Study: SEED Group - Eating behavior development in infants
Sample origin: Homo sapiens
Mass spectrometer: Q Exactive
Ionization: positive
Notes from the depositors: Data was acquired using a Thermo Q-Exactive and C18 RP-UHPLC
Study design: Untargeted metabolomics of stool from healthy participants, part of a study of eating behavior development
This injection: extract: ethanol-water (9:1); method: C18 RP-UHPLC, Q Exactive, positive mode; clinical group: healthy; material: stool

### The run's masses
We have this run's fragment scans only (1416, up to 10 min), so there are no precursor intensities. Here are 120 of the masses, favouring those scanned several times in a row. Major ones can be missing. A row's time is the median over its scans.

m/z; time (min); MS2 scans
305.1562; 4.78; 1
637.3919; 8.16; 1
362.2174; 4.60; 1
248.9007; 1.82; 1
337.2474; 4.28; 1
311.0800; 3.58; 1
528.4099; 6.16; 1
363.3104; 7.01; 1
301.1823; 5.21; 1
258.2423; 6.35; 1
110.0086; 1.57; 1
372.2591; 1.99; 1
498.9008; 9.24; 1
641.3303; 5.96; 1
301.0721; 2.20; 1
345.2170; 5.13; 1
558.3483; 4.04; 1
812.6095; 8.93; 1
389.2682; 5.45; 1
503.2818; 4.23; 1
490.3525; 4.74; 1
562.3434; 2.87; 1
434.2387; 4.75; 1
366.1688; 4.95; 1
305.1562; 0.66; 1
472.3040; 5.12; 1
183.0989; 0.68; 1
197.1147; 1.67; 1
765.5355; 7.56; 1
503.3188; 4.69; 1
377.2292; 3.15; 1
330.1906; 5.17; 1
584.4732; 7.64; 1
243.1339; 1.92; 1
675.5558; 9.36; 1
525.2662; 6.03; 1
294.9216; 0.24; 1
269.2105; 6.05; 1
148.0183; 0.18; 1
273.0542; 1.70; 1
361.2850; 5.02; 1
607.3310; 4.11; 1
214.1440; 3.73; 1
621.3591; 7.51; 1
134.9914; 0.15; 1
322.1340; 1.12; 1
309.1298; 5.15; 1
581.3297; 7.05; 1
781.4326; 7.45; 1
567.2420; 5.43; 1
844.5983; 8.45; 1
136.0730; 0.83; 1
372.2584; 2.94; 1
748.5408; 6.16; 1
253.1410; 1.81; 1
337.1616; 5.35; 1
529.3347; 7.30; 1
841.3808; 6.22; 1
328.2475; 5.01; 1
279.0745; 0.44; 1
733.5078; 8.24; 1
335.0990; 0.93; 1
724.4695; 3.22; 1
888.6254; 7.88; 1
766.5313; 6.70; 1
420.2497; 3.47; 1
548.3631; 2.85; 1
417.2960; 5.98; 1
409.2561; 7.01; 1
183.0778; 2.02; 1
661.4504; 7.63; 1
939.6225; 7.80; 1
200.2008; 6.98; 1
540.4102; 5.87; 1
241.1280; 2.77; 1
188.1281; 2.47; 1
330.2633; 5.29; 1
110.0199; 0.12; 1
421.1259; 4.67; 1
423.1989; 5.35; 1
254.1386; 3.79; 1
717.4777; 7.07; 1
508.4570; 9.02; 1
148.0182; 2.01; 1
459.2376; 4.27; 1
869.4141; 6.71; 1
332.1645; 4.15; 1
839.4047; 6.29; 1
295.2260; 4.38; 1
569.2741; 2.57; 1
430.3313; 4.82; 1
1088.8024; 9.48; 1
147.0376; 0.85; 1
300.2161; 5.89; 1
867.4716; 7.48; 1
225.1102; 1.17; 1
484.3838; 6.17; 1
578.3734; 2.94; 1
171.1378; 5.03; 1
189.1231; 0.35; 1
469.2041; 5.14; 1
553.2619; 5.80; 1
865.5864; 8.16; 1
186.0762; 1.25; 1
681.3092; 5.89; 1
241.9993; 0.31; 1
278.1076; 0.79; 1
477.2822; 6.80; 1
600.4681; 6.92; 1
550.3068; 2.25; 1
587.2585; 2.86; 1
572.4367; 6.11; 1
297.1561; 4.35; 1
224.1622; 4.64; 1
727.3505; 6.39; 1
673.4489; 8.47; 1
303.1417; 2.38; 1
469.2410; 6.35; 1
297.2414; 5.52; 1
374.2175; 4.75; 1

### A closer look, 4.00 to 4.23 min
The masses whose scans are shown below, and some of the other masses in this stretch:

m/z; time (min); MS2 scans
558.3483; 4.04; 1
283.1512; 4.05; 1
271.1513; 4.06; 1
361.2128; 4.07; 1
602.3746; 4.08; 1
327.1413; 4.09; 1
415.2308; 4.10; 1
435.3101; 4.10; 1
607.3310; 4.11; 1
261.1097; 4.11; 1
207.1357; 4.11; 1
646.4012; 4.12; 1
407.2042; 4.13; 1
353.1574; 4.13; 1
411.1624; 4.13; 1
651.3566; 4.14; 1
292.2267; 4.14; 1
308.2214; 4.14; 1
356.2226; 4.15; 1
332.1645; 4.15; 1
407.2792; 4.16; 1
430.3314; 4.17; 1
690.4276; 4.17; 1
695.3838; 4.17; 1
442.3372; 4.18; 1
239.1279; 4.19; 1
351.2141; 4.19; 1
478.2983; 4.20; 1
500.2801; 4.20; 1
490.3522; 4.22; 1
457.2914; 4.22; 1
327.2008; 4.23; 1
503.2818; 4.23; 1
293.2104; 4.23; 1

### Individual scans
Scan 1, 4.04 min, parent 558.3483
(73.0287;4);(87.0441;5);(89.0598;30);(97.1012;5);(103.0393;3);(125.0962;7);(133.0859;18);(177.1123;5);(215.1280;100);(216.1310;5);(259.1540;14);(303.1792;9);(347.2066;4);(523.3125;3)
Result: C25H52NO12+; most likely C25H48O12 as [M+NH4]+. No structure assigned. Confidence 0.98.
Structure candidates for C25H48O12 [M+NH4]+, most likely first:
0.13 O=C(O)CCCCCCCC(=O)OCCOCCOCCOCCOCCOCCOCCOCCO (in silico)
0.09 O=C(CCCCCCCC(=O)OCCOCCOCCOCCO)OCCOCCOCCOCCO (in silico)
0.78 other
Fragment ions:
303.1792 = C15H27O6+
259.1540 = C13H23O5+
215.1280 = C11H19O4+
177.1123 = C8H17O4+
125.0962 = C8H13O+
97.1012 = C7H13+
89.0598 = C4H9O2+
87.0441 = C4H7O2+
73.0287 = C3H5O2+

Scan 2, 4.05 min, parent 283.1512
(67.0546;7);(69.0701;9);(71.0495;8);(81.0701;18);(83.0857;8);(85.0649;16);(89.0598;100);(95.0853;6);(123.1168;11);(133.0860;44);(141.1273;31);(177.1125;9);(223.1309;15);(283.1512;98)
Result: Tentative composition C13H24NaO5+. Confidence 0.83.
Fragment ions:
283.1512 = C13H24NaO5+ (precursor)
223.1309 = C11H20NaO3+ loss of C2H4O2
177.1125 = C8H17O4+
141.1273 = C9H17O+
123.1168 = C9H15+
95.0853 = C7H11+
89.0598 = C4H9O2+
85.0649 = C5H9O+
83.0857 = C6H11+
81.0701 = C6H9+
71.0495 = C4H7O+
69.0701 = C5H9+
67.0546 = C5H7+

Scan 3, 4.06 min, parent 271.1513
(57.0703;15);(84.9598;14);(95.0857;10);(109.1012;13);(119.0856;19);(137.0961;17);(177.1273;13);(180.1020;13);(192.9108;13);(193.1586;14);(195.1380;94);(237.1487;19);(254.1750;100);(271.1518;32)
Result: Reads as inorganic or metal-containing ion. This scan alone may not settle the call. Confidence 0.78.

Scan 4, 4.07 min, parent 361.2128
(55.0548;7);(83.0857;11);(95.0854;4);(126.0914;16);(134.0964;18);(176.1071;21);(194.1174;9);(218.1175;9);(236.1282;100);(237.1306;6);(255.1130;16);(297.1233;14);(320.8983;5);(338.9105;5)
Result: Tentative composition C20H29N2O4+. This ion alone may not settle the call. Confidence 0.62.
Fragment ions:
236.1282 = C13H18NO3+
218.1175 = C13H16NO2+
194.1174 = C11H16NO2+
176.1071 = C11H14NO+
134.0964 = C9H12N+
126.0914 = C7H12NO+
83.0857 = C6H11+
55.0548 = C4H7+

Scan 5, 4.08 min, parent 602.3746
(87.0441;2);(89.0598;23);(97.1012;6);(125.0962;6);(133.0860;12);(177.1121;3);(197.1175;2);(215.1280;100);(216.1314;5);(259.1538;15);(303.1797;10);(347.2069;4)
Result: C27H56NO13+; most likely C27H52O13 as [M+NH4]+. No structure assigned. Confidence 0.98.
Structure candidates for C27H52O13 [M+NH4]+, most likely first:
0.15 O=C(O)CCCCCCCC(=O)OCCOCCOCCOCCOCCOCCOCCOCCOCCO (in silico)
0.07 O=C(CCCCCCCC(=O)OCCOCCOCCOCCOCCO)OCCOCCOCCOCCO (in silico)
0.78 other
Fragment ions:
303.1797 = C15H27O6+
259.1538 = C13H23O5+
215.1280 = C11H19O4+
125.0962 = C8H13O+
97.1012 = C7H13+
89.0598 = C4H9O2+

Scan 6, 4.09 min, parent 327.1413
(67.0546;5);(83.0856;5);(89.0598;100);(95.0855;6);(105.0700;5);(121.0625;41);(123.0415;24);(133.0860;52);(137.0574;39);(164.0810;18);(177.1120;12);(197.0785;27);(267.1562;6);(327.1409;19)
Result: Tentative composition C14H24NaO7+. This ion alone may not settle the call. Confidence 0.64.
Fragment ions:
327.1409 = C14H24NaO7+ (precursor)
197.0785 = C8H14NaO4+
177.1120 = C8H17O4+
137.0574 = C6H10NaO2+
123.0415 = C5H8NaO2+
121.0625 = C6H10NaO+
105.0700 = C8H9+
95.0855 = C7H11+
89.0598 = C4H9O2+
83.0856 = C6H11+
67.0546 = C5H7+

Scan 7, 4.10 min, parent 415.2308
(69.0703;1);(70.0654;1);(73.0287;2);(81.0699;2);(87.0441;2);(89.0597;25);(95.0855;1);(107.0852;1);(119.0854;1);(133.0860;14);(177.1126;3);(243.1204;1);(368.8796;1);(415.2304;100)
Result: Tentative composition C19H36NaO8+. This ion alone may not settle the call. Confidence 0.70.
Fragment ions:
415.2304 = C19H36NaO8+ (precursor)
243.1204 = C10H20NaO5+
177.1126 = C8H17O4+
119.0854 = C9H11+
107.0852 = C8H11+
95.0855 = C7H11+
89.0597 = C4H9O2+
87.0441 = C4H7O2+
81.0699 = C6H9+
73.0287 = C3H5O2+

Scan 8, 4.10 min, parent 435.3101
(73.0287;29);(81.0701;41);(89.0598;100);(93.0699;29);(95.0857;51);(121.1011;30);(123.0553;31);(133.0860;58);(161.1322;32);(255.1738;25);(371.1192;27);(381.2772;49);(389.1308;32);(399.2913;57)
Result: Fragments with one fitting formula: 161.1322 C12H17+, 123.0553 C6H7N2O+, 121.1011 C9H13+, 95.0857 C7H11+, 93.0699 C7H9+, 89.0598 C4H9O2+, 81.0701 C6H9+, 73.0287 C3H5O2+. Formula: undetermined. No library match.

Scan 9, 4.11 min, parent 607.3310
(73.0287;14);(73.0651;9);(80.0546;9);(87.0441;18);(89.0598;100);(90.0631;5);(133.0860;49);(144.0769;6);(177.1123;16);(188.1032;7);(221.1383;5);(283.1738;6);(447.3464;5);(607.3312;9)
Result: Appears at about the same time as scan 5, and together they fit one molecule, C27H52O13, as [M+NH4]+ there and [M+Na]+ here. From this scan alone: Tentative composition C29H51O13+. This scan alone may not settle the call. Confidence 0.83.
Structure candidates for C29H50O13 [M+H]+, most likely first:
0.15 O=Cc1ccc(OCCOCCOCCOCCOCCOCCOCCOCCOCCOCCOCCO)cc1
0.85 other
Fragment ions:
607.3312 = C29H51O13+ (precursor)
283.1738 = C12H27O7+
221.1383 = C10H21O5+
177.1123 = C8H17O4+
89.0598 = C4H9O2+
87.0441 = C4H7O2+
73.0651 = C4H9O+
73.0287 = C3H5O2+

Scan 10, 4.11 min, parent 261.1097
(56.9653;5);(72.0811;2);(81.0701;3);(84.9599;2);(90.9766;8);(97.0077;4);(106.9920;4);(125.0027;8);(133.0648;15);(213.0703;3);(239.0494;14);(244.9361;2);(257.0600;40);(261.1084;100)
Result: Tentative composition C13H18NaO4+. This ion alone may not settle the call.

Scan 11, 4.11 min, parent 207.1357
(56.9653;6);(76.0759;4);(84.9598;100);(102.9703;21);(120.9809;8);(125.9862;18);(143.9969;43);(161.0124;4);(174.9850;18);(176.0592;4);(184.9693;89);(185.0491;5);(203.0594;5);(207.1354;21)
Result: Composition C11H20NaO2+; not identified further. This ion alone may not settle the call. Some main peaks are unassigned, so the spectrum may be mixed.

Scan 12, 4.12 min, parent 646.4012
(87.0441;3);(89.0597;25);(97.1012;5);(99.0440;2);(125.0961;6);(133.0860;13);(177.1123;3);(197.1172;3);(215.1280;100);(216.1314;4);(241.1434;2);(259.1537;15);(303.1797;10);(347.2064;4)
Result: C29H60NO14+; most likely C29H56O14 as [M+NH4]+. No structure assigned. Confidence 0.99.
Structure candidates for C29H56O14 [M+NH4]+, most likely first:
0.16 O=C(O)CCCCCCCC(=O)OCCOCCOCCOCCOCCOCCOCCOCCOCCOCCO (in silico)
0.84 other
Fragment ions:
303.1797 = C15H27O6+
259.1537 = C13H23O5+
215.1280 = C11H19O4+
125.0961 = C8H13O+
97.1012 = C7H13+
89.0597 = C4H9O2+

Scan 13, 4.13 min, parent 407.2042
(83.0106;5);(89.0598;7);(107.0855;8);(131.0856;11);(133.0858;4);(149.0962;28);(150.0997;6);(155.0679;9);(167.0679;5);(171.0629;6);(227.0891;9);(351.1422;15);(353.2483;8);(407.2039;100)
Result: C20H32NaO7+; most likely C20H32O7 as [M+Na]+. No structure assigned. Confidence 0.74.
Fragment ions:
407.2039 = C20H32NaO7+ (precursor)
351.1422 = C16H24NaO7+ loss of C4H8
227.0891 = C9H16NaO5+
171.0629 = C6H12NaO4+
167.0679 = C7H12NaO3+
155.0679 = C6H12NaO3+
149.0962 = C10H13O+
131.0856 = C10H11+
107.0855 = C8H11+
89.0598 = C4H9O2+
83.0106 = C2H4NaO2+

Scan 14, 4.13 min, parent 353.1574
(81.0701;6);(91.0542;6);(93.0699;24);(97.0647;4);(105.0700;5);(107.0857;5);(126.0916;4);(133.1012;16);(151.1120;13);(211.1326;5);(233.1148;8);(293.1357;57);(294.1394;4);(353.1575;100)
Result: C16H26NaO7+; most likely C16H26O7 as [M+Na]+. No structure assigned. Confidence 0.94.
Fragment ions:
353.1575 = C16H26NaO7+ (precursor)
293.1357 = C14H22NaO5+ loss of C2H4O2
233.1148 = C12H18NaO3+
211.1326 = C12H19O3+
151.1120 = C10H15O+
107.0857 = C8H11+
105.0700 = C8H9+
97.0647 = C6H9O+
93.0699 = C7H9+
91.0542 = C7H7+
81.0701 = C6H9+

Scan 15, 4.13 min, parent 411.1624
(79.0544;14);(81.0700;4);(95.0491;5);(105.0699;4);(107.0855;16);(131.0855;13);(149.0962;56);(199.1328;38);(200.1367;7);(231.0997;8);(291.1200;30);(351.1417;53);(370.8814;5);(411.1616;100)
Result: C18H28NaO9+; most likely C18H28O9 as [M+Na]+. No structure assigned. Confidence 0.96.
Structure candidates for C18H28O9 [M+Na]+, most likely first:
0.09 CC(=O)OCC(OC(C)=O)C1(C)CCC(C(C)(COC(C)=O)OC(C)=O)O1
0.03 CC(=O)OCC(C)C(OC(C)=O)C1OC(OC(C)=O)CC(OC(C)=O)C1C
0.88 other
Fragment ions:
411.1616 = C18H28NaO9+ (precursor)
351.1417 = C16H24NaO7+ loss of C2H4O2
291.1200 = C14H20NaO5+
231.0997 = C12H16NaO3+
199.1328 = C11H19O3+
149.0962 = C10H13O+
131.0855 = C10H11+
107.0855 = C8H11+
105.0699 = C8H9+
95.0491 = C6H7O+
81.0700 = C6H9+
79.0544 = C6H7+

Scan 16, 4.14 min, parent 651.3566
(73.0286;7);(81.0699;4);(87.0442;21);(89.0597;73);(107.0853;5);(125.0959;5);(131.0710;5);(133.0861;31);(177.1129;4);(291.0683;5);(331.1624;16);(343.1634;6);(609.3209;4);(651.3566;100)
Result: Elutes with scan 12, and together they fit one molecule, C29H56O14, as [M+NH4]+ there and [M+Na]+ here. The ion is then C29H56NaO14+.
Fragment ions:
651.3566 = C29H56NaO14+ (precursor)
291.0683 = C9H16NaO9+
177.1129 = C8H17O4+
131.0710 = C6H11O3+
125.0959 = C8H13O+
107.0853 = C8H11+
89.0597 = C4H9O2+
87.0442 = C4H7O2+
81.0699 = C6H9+
73.0286 = C3H5O2+

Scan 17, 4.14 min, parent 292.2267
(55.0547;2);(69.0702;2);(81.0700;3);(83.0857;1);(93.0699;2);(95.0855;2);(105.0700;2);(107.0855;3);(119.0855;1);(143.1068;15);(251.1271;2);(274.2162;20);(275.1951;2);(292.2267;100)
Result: Composition C18H30NO2+; not identified further. Confidence 0.99.
Fragment ions:
292.2267 = C18H30NO2+ (precursor)
274.2162 = C18H28NO+ loss of H2O
143.1068 = C8H15O2+
119.0855 = C9H11+
107.0855 = C8H11+
105.0700 = C8H9+
95.0855 = C7H11+
93.0699 = C7H9+
83.0857 = C6H11+
81.0700 = C6H9+
69.0702 = C5H9+
55.0547 = C4H7+

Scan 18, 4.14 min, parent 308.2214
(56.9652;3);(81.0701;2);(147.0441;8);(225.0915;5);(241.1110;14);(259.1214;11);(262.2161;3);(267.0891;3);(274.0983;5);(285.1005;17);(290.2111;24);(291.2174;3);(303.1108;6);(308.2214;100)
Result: Composition C18H30NO3+; not identified further. This scan alone may not settle the call.

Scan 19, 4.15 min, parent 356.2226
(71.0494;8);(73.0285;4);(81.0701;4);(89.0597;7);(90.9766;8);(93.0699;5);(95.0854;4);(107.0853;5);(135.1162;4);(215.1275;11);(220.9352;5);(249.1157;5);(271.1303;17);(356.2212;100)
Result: Fragments with one fitting formula: 135.1162 C10H15+, 107.0853 C8H11+, 95.0854 C7H11+, 93.0699 C7H9+, 89.0597 C4H9O2+, 81.0701 C6H9+, 73.0285 C3H5O2+, 71.0494 C4H7O+. Formula: undetermined. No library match.

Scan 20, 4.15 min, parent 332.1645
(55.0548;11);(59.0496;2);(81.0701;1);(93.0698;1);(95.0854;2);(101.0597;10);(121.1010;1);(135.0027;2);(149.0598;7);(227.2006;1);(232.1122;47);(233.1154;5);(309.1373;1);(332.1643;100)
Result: C22H22NO2+; most likely C22H22NO2 as [M]+. No structure assigned. Confidence 0.86.
Structure candidates for C22H22NO2 [M]+, most likely first:
0.48 5-(3,5-diphenylpyridin-1-ium-1-yl)pentanoic acid, O=C(O)CCCC[n+]1cc(-c2ccccc2)cc(-c2ccccc2)c1
0.06 O=C(O)CCCC[n+]1ccc(C=Cc2cccc3ccccc23)cc1 (in silico)
0.46 other
Fragment ions:
332.1643 = C22H22NO2+ (precursor)
232.1122 = C17H14N+
149.0598 = C9H9O2+
101.0597 = C5H9O2+
59.0496 = C3H7O+
55.0548 = C4H7+

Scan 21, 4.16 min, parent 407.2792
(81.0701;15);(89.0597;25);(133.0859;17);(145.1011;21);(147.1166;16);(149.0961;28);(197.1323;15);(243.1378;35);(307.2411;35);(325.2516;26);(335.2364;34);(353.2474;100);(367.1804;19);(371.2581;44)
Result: [M+H]+ of C24H38O5. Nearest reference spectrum 3-alpha-7-beta-12-keto, CC(CCC(=O)O)C1CCC2C3C(O)CC4CC(O)CCC4(C)C3CC(=O)C12C; the fit is partial, so an isomer is as likely.
Fragment ions:
371.2581 = C24H35O3+ loss of 2 H2O
353.2474 = C24H33O2+ loss of 3 H2O
335.2364 = C24H31O+
325.2516 = C23H33O+
307.2411 = C23H31+
197.1323 = C15H17+
147.1166 = C11H15+
145.1011 = C11H13+
81.0701 = C6H9+

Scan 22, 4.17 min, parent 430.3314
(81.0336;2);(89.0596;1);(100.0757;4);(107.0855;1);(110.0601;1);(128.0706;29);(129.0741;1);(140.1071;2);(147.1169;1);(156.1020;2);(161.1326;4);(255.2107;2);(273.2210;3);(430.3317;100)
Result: Composition C27H44NO3+; not identified further. Confidence 1.00.
Fragment ions:
430.3317 = C27H44NO3+ (precursor)
273.2210 = C19H29O+
255.2107 = C19H27+
161.1326 = C12H17+
156.1020 = C8H14NO2+
147.1169 = C11H15+
140.1071 = C8H14NO+
128.0706 = C6H10NO2+
100.0757 = C5H10NO+
81.0336 = C5H5O+

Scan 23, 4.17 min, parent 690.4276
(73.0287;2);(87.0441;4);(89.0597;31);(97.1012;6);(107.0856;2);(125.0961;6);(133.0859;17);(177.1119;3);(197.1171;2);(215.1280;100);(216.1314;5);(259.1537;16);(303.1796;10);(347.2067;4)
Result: C31H64NO15+; most likely C31H60O15 as [M+NH4]+. No structure assigned. Confidence 0.97.
Structure candidates for C31H60O15 [M+NH4]+, most likely first:
0.20 O=C(O)CCCCCCCC(=O)OCCOCCOCCOCCOCCOCCOCCOCCOCCOCCOCCO (in silico)
0.80 other
Fragment ions:
347.2067 = C17H31O7+
303.1796 = C15H27O6+
259.1537 = C13H23O5+
215.1280 = C11H19O4+
125.0961 = C8H13O+
97.1012 = C7H13+
89.0597 = C4H9O2+
87.0441 = C4H7O2+

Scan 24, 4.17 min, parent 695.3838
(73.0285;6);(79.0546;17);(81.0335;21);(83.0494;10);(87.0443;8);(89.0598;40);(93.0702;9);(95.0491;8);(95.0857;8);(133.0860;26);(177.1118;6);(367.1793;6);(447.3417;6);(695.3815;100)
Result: Comes out with scan 23, and the two masses fit one molecule, C31H60O15, as [M+NH4]+ there and [M+Na]+ here. So this ion is probably C31H60NaO15+.
Fragment ions:
695.3815 = C31H60NaO15+ (precursor)
177.1118 = C8H17O4+
95.0857 = C7H11+
95.0491 = C6H7O+
93.0702 = C7H9+
89.0598 = C4H9O2+
87.0443 = C4H7O2+
83.0494 = C5H7O+
81.0335 = C5H5O+
79.0546 = C6H7+
73.0285 = C3H5O2+

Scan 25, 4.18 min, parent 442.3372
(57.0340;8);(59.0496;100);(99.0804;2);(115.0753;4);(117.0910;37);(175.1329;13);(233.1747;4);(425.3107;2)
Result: [M+NH4]+ of C21H44O8, probably PPG (7), CC(O)COC(C)COC(C)COC(C)COC(C)COC(C)COC(C)CO. Confidence 0.86.
Structure candidates for C21H44O8 [M+NH4]+, most likely first:
0.86 PPG (7), CC(O)COC(C)COC(C)COC(C)COC(C)COC(C)COC(C)CO
0.03 CC(O)COCC(C)OCC(C)OCC(C)OCC(C)OCC(C)OCC(C)O
0.11 other
Fragment ions:
175.1329 = C9H19O3+
117.0910 = C6H13O2+
59.0496 = C3H7O+
57.0340 = C3H5O+

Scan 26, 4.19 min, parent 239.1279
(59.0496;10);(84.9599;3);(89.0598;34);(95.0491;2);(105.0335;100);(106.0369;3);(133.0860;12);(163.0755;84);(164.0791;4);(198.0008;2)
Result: C13H19O4+; most likely C13H18O4 as [M+H]+. No structure assigned. Confidence 0.97.
Structure candidates for C13H18O4 [M+H]+, most likely first:
0.14 2-[2-(2-methoxyethoxy)ethoxy]-1-phenylethanone, COCCOCCOCC(=O)c1ccccc1
0.09 1-(2-hydroxypropoxy)propan-2-yl benzoate, CC(O)COCC(C)OC(=O)c1ccccc1
0.77 other
Fragment ions:
163.0755 = C10H11O2+ loss of C3H8O2
105.0335 = C7H5O+
89.0598 = C4H9O2+
59.0496 = C3H7O+

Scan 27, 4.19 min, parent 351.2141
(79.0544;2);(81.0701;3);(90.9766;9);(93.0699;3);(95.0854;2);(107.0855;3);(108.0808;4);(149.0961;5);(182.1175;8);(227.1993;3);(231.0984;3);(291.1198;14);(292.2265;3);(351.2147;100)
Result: Tentative composition C18H32NaO5+. This ion alone may not settle the call.

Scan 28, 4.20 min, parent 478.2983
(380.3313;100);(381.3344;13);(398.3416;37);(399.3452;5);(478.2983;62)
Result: Tentative composition C27H44NO4S+. Confidence 0.63. Class: Steroids and steroid derivatives.
Fragment ions:
478.2983 = C27H44NO4S+ (precursor)
398.3416 = C27H44NO+ loss of SO3
380.3313 = C27H42N+ loss of H2O4S

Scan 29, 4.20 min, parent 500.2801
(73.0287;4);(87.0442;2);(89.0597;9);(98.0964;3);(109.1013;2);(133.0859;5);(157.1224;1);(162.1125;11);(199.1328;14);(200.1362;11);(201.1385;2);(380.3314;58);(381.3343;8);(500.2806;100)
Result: Tentative composition C27H43NNaO4S+. This ion alone may not settle the call.

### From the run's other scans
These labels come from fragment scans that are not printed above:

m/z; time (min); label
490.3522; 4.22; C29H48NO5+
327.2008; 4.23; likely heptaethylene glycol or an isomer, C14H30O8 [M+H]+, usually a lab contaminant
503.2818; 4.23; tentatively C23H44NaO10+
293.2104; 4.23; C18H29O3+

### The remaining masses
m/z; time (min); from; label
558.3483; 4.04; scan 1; probably C25H48O12 [M+NH4]+
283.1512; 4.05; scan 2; tentatively C13H24NaO5+
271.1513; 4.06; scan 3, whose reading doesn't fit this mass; unlabelled
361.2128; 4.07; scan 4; tentatively C20H29N2O4+
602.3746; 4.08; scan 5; probably C27H52O13 [M+NH4]+
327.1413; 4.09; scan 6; tentatively C14H24NaO7+
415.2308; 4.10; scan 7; tentatively C19H36NaO8+
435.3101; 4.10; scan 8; unlabelled
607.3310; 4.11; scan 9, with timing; tentatively C29H51O13+, though it may just be [M+Na]+ of the molecule that gives 602.3746 (C27H52O13)
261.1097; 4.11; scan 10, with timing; probably [M+Na]+ of the molecule that gives 239.1279 (C13H18O4)
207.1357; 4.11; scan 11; probably C11H20NaO2+ (the spectrum may be mixed)
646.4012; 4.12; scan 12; probably C29H56O14 [M+NH4]+
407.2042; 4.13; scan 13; probably C20H32O7 [M+Na]+
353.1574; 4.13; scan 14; probably C16H26O7 [M+Na]+
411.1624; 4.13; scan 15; probably C18H28O9 [M+Na]+
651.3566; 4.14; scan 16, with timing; probably [M+Na]+ of the molecule that gives 646.4012 (C29H56O14)
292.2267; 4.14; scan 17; C18H30NO2+
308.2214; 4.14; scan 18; probably C18H30NO3+
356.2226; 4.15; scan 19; unlabelled
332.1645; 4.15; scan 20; probably C22H22NO2 [M]+
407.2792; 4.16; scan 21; tentatively 3-alpha-7-beta-12-keto or an isomer, C24H38O5 [M+H]+
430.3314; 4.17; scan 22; C27H44NO3+
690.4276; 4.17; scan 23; probably C31H60O15 [M+NH4]+
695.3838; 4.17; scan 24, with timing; probably [M+Na]+ of the molecule that gives 690.4276 (C31H60O15)
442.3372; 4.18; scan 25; likely PPG (7), C21H44O8 [M+NH4]+, usually a lab contaminant
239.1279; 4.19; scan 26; probably C13H18O4 [M+H]+
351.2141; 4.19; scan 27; tentatively C18H32NaO5+
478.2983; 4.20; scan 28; tentatively C27H44NO4S+
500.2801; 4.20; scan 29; tentatively C27H43NNaO4S+
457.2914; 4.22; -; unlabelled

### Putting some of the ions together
- At 4.12 min, 2 masses probably come from one molecule, C29H56O14: 646.4012 [M+NH4]+ and 651.3566 [M+Na]+.
- At 4.17 min, 2 masses probably come from one molecule, C31H60O15: 690.4276 [M+NH4]+ and 695.3838 [M+Na]+.
- At 4.19 min, 2 masses probably come from one molecule, C13H18O4: 239.1279 [M+H]+ and 261.1097 [M+Na]+.